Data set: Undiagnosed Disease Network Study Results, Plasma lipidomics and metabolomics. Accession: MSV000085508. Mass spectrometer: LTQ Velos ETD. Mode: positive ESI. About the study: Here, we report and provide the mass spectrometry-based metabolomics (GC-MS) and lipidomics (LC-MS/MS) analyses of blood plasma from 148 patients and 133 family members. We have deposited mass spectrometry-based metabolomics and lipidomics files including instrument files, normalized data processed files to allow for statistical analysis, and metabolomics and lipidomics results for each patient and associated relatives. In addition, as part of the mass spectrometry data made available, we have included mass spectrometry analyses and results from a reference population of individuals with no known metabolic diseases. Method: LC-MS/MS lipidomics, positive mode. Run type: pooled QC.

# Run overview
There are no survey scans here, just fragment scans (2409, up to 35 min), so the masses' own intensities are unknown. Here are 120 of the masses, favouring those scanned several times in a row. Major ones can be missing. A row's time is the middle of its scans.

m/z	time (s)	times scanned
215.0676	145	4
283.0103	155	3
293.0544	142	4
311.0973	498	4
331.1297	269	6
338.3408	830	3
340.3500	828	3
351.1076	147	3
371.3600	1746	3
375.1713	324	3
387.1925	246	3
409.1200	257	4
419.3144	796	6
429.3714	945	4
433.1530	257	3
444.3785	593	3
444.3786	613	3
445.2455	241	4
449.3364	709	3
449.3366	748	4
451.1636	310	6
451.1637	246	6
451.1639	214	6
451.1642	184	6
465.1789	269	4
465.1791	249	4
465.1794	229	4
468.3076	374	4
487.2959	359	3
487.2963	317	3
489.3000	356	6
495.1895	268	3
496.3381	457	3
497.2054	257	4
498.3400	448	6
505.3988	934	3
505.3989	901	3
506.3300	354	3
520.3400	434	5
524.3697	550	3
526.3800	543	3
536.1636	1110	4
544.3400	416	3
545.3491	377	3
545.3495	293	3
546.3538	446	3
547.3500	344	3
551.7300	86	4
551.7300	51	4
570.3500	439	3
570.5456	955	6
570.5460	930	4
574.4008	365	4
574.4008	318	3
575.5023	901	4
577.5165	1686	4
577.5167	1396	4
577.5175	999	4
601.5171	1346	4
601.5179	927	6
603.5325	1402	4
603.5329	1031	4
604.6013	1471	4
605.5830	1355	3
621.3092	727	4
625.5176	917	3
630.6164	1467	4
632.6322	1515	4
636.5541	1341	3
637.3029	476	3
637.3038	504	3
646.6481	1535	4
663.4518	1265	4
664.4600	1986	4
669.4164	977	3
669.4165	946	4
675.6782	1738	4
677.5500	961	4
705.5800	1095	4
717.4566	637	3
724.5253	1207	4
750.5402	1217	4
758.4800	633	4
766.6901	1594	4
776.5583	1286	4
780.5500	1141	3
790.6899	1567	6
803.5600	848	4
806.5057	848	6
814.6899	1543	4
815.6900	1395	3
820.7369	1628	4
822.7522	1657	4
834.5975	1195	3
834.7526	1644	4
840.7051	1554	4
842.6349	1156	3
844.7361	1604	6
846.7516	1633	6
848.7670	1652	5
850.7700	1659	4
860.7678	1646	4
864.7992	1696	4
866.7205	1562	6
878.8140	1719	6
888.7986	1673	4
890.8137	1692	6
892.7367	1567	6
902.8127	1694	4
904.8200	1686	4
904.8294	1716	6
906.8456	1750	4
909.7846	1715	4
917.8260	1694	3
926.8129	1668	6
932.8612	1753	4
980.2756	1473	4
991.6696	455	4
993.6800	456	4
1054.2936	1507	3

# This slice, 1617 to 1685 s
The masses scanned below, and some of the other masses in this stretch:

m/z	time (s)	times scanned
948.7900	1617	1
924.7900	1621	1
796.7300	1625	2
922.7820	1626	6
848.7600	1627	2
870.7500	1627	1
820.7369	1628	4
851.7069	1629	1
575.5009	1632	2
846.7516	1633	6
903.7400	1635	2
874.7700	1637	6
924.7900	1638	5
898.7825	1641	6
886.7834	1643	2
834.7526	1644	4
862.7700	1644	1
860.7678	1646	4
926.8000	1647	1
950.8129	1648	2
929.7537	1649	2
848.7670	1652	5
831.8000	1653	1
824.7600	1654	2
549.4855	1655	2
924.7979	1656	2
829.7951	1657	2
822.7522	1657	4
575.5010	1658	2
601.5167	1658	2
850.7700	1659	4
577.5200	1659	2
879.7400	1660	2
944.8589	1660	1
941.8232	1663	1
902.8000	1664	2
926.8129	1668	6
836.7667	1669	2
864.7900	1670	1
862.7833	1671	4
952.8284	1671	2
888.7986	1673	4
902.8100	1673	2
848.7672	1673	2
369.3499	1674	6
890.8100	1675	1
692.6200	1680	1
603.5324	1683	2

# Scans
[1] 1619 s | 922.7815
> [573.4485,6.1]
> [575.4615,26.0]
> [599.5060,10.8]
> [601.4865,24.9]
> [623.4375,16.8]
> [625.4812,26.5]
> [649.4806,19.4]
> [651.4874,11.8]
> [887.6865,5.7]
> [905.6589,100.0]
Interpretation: Best ion formula, uncertain: C59H104NO6+. Much of the strong signal is not assigned to this ion.

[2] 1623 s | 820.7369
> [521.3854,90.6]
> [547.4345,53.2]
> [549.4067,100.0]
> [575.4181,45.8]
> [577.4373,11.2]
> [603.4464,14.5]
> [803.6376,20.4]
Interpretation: The ion is C51H98NO6+. A better scan would help confirm this. Much of the strong signal is not assigned to this ion.

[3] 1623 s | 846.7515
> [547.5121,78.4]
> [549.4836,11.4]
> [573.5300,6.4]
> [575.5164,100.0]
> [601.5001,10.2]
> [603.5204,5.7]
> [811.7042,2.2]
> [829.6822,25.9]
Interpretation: The ion is C53H100NO6+. A better scan would help confirm this.

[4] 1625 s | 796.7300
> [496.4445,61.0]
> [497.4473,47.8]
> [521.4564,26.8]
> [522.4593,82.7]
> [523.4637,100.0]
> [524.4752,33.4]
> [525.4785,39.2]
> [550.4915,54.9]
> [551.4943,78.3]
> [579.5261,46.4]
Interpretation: Formula: undetermined. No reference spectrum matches.

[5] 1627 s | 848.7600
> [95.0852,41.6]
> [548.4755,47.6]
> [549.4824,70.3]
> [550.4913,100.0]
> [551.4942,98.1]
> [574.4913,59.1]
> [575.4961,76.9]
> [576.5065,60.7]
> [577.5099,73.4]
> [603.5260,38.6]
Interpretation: The ion is C53H100NO6+. The selected precursor is its M+2 isotope peak.

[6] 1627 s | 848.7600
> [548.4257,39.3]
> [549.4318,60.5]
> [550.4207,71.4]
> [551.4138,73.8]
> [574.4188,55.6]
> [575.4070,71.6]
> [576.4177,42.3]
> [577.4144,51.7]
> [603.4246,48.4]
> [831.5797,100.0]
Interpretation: The ion is C53H100NO6+. The selected precursor is its M+2 isotope peak.

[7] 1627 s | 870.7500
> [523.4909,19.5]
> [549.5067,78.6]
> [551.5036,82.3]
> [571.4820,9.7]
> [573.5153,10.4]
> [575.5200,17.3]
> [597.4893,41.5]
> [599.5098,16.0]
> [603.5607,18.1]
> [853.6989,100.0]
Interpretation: Lipid: TG 52:5 (C55H96O6, [M+NH4]+).
Peak formulas, by exact mass:
  551.5036 C35H67O4+
  597.4893 C39H65O4+

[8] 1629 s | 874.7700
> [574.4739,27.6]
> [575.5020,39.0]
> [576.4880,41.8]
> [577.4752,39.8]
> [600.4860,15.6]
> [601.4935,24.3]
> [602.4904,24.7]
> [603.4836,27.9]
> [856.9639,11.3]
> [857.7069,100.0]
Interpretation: Best ion formula, uncertain: C55H102NO6+. The selected precursor is its M+2 isotope peak.

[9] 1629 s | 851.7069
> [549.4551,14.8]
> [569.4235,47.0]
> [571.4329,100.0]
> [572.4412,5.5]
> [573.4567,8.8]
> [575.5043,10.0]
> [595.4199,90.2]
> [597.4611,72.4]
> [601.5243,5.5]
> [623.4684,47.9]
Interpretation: The ion is C53H96NaO6+. A better scan would help confirm this.

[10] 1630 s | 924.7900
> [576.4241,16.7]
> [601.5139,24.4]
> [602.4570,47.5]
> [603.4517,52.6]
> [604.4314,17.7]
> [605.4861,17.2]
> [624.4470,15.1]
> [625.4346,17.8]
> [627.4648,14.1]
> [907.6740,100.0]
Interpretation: The ion is C59H104NO6+. The selected precursor is its M+2 isotope peak.

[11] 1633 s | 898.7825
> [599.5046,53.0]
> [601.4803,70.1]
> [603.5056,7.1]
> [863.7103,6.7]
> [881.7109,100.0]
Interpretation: Best ion formula, uncertain: C57H104NO6+. (p = 0.85).
Peak formulas, by exact mass:
  599.5046 C39H67O4+
  601.4803 C38H65O5+

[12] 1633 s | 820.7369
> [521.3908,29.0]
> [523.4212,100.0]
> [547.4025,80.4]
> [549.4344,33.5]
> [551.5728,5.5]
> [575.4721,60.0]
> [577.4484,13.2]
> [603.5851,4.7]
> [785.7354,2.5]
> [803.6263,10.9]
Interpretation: The ion is C51H98NO6+. A better scan would help confirm this. Much of the strong signal is not assigned to this ion.

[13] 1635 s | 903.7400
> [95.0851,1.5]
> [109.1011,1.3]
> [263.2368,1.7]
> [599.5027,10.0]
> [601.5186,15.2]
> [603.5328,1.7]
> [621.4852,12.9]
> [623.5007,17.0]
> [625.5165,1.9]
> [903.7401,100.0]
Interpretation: C57H100NaO6+; most likely C57H100O6 as [M+Na]+. No structure assigned. (p = 0.95).
Peak formulas, by exact mass:
  95.0851 C7H11+
  109.1011 C8H13+
  263.2368 C18H31O+
  903.7401 C57H100NaO6+ (precursor)

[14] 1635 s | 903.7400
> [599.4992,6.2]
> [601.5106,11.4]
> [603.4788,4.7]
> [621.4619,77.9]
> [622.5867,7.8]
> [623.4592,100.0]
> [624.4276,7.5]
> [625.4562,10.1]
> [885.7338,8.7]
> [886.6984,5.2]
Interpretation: The ion is C57H100NaO6+. A better scan would help confirm this.

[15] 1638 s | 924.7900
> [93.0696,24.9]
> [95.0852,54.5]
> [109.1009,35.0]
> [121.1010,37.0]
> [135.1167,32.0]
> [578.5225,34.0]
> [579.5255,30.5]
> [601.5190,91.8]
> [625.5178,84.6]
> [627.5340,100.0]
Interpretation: Best ion formula, uncertain: C59H104NO6+.

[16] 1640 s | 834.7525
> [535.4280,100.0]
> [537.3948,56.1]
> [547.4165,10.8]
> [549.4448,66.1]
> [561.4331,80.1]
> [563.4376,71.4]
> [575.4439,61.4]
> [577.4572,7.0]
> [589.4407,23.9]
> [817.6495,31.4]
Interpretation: Best ion formula, uncertain: C52H100NO6+. Much of the strong signal is not assigned to this ion.

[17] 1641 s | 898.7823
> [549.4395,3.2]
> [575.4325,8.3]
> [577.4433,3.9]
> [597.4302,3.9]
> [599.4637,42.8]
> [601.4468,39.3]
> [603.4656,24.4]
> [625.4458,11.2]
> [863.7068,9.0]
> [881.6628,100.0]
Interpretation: Best ion formula, uncertain: C57H104NO6+. Much of the strong signal is not assigned to this ion.

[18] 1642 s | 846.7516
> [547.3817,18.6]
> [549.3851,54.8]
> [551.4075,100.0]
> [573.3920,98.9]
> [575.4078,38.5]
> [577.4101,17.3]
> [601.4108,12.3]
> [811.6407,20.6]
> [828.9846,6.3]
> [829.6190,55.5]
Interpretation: Best ion formula, uncertain: C53H100NO6+. A better scan would help confirm this. Much of the strong signal is not assigned to this ion.

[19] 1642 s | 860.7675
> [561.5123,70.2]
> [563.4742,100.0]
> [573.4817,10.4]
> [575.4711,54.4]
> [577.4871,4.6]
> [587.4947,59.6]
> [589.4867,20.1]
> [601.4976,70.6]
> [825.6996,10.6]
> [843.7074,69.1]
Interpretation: Best ion formula, uncertain: C54H102NO6+. Much of the strong signal is not assigned to this ion.

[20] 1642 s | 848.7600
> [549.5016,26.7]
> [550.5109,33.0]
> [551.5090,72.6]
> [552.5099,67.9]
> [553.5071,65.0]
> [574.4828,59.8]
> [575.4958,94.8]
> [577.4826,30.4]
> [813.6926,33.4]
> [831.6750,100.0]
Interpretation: The ion is C53H100NO6+. The selected precursor is its M+2 isotope peak.

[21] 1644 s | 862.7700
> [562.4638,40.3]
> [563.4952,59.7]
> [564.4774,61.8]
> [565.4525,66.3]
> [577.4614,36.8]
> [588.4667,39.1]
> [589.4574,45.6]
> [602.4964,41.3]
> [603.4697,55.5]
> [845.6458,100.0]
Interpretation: Best ion formula, uncertain: C54H102NO6+. The selected precursor is its M+2 isotope peak.

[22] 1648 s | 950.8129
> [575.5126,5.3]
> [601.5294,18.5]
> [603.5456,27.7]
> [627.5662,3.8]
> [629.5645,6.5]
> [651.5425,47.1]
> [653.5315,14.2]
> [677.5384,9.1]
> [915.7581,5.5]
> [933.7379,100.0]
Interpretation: The ion is C61H108NO6+.

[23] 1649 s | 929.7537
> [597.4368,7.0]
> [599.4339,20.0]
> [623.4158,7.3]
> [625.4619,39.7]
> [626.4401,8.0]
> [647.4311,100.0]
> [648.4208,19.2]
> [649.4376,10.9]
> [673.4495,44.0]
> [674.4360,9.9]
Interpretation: The ion is C59H102NaO6+. A better scan would help confirm this.

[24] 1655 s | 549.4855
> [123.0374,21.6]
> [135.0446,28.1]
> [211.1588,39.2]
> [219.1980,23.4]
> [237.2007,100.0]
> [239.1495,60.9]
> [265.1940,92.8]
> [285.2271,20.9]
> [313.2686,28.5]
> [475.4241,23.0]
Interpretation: The ion is C35H65O4+. A better scan would help confirm this.

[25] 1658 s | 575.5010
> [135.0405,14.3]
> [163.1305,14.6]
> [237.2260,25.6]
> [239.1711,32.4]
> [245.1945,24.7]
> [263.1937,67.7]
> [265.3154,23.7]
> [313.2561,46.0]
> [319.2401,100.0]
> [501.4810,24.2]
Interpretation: The ion is C37H67O4+. A better scan would help confirm this. Much of the strong signal is not assigned to this ion.

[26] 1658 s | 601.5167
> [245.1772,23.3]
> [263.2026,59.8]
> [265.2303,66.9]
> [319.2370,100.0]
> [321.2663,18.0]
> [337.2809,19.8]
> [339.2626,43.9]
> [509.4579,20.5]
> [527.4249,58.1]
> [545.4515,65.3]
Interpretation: Best ion formula, uncertain: C39H69O4+. A better scan would help confirm this. Much of the strong signal is not assigned to this ion.

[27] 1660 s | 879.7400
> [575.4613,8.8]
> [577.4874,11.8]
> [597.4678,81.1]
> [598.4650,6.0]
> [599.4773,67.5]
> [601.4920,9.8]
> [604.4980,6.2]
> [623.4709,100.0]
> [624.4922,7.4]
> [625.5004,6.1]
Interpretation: The ion is C55H100NaO6+. A better scan would help confirm this. Much of the strong signal is not assigned to this ion.

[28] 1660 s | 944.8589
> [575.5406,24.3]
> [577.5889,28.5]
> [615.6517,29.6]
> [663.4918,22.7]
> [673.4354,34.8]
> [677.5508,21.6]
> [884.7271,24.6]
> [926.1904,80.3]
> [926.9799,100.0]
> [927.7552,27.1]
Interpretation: Best ion formula, uncertain: C60H114NO6+.

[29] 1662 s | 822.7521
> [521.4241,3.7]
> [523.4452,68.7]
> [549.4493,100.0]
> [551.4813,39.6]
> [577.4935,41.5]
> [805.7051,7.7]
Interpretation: Best ion formula, uncertain: C51H100NO6+. Much of the strong signal is not assigned to this ion.

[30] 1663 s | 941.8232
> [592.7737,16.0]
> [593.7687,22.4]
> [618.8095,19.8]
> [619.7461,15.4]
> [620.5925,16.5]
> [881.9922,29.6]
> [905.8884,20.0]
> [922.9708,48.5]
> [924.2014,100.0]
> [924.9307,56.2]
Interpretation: Best ion formula, uncertain: C59H109N2O6+. This ion alone may not settle the call.

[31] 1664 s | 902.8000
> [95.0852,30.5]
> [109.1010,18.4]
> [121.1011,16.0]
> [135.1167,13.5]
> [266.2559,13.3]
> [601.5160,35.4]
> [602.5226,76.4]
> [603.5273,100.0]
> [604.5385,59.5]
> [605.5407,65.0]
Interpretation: Low-mass fragments fit 135.1167 C10H15+, 121.1011 C9H13+, 109.1010 C8H13+, 95.0852 C7H11+. Formula: undetermined. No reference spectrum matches.

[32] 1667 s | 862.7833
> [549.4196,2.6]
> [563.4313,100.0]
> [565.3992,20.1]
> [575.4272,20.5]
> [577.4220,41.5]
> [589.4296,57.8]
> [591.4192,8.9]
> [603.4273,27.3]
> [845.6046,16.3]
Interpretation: Best ion formula, uncertain: C54H104NO6+. A better scan would help confirm this. Much of the strong signal is not assigned to this ion.

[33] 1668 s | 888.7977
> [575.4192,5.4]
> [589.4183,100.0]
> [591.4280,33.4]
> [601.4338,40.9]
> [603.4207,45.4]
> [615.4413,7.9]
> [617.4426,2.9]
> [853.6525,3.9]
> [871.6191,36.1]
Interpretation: Best ion formula, uncertain: C56H106NO6+. Much of the strong signal is not assigned to this ion.

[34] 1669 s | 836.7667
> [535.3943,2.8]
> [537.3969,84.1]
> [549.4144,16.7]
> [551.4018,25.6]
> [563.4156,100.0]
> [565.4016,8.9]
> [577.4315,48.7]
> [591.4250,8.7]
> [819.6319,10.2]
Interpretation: The ion is C52H102NO6+. A better scan would help confirm this. Much of the strong signal is not assigned to this ion.

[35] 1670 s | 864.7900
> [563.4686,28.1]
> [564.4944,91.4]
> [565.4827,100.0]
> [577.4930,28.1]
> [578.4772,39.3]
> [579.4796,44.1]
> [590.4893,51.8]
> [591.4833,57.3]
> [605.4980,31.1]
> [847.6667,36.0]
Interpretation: Best ion formula, uncertain: C54H104NO6+. The selected precursor is its M+2 isotope peak.

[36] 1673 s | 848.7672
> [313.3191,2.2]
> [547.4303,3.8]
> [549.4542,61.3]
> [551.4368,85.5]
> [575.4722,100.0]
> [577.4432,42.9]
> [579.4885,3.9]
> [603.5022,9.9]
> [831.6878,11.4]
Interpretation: Best ion formula, uncertain: C53H102NO6+. A better scan would help confirm this. Much of the strong signal is not assigned to this ion.

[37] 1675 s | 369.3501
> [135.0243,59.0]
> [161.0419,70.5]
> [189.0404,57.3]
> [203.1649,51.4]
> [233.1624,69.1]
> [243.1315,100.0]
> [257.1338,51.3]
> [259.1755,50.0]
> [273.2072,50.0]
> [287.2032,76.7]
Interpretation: Best ion formula, uncertain: C27H45+. A better scan would help confirm this. Much of the strong signal is not assigned to this ion.

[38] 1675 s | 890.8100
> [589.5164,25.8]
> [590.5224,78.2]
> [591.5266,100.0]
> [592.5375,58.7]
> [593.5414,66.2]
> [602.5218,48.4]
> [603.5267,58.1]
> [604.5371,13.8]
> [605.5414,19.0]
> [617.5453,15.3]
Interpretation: The ion is C56H106NO6+. The selected precursor is its M+2 isotope peak.

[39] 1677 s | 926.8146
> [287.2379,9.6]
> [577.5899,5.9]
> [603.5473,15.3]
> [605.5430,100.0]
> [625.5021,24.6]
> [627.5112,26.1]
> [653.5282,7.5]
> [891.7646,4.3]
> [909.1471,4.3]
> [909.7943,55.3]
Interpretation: The ion is C59H108NO6+. A better scan would help confirm this.

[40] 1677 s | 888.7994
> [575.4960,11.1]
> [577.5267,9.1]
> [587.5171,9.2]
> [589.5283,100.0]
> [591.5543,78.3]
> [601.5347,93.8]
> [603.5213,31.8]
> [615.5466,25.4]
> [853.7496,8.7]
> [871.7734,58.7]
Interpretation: The ion is C56H106NO6+.

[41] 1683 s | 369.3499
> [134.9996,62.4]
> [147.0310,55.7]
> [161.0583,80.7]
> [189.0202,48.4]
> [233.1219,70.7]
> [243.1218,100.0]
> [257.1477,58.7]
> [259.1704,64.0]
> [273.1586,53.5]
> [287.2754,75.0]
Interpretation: The ion is C27H45+. A better scan would help confirm this. Much of the strong signal is not assigned to this ion.

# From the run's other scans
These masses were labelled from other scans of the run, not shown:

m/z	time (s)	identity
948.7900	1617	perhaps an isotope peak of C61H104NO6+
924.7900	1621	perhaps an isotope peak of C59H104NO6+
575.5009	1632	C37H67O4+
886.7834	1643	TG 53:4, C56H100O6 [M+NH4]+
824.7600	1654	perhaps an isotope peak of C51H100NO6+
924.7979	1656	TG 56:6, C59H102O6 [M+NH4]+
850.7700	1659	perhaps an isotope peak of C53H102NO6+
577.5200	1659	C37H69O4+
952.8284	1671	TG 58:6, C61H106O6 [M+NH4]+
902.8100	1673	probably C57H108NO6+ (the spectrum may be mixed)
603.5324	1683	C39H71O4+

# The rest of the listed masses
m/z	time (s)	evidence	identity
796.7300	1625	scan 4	unknown
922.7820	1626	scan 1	tentatively C59H104NO6+ (the spectrum may be mixed)
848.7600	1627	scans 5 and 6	perhaps an isotope peak of C53H100NO6+
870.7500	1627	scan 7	TG 52:5, C55H96O6 [M+NH4]+
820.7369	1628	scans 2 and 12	probably C51H98NO6+ (the spectrum may be mixed)
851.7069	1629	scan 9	probably C53H96NaO6+
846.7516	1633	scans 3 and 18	probably C53H100NO6+
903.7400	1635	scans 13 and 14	probably C57H100O6 [M+Na]+
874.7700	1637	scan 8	perhaps an isotope peak of C55H102NO6+
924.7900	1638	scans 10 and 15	perhaps an isotope peak of C59H104NO6+
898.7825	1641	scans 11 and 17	tentatively C57H104NO6+
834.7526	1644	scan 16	tentatively C52H100NO6+ (the spectrum may be mixed)
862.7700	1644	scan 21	perhaps an isotope peak of C54H102NO6+
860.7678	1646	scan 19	tentatively C54H102NO6+ (the spectrum may be mixed)
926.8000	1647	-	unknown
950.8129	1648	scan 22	probably C61H108NO6+
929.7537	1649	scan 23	probably C59H102NaO6+
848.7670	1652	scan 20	perhaps an isotope peak of C53H100NO6+
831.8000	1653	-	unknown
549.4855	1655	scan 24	probably C35H65O4+
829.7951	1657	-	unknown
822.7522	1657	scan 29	tentatively C51H100NO6+ (the spectrum may be mixed)
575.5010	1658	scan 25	probably C37H67O4+ (the spectrum may be mixed)
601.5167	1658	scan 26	tentatively C39H69O4+ (the spectrum may be mixed)
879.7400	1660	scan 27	probably C55H100NaO6+ (the spectrum may be mixed)
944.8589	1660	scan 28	tentatively C60H114NO6+
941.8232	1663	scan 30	tentatively C59H109N2O6+
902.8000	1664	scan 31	unknown
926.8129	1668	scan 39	probably C59H108NO6+
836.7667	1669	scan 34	probably C52H102NO6+ (the spectrum may be mixed)
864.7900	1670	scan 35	perhaps an isotope peak of C54H104NO6+
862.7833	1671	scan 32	tentatively C54H104NO6+ (the spectrum may be mixed)
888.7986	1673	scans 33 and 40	tentatively C56H106NO6+ (the spectrum may be mixed)
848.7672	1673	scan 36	tentatively C53H102NO6+ (the spectrum may be mixed)
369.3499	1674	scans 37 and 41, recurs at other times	tentatively C27H45+ (the spectrum may be mixed) (perhaps background, or a peak's tail)
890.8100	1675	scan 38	perhaps an isotope peak of C56H106NO6+
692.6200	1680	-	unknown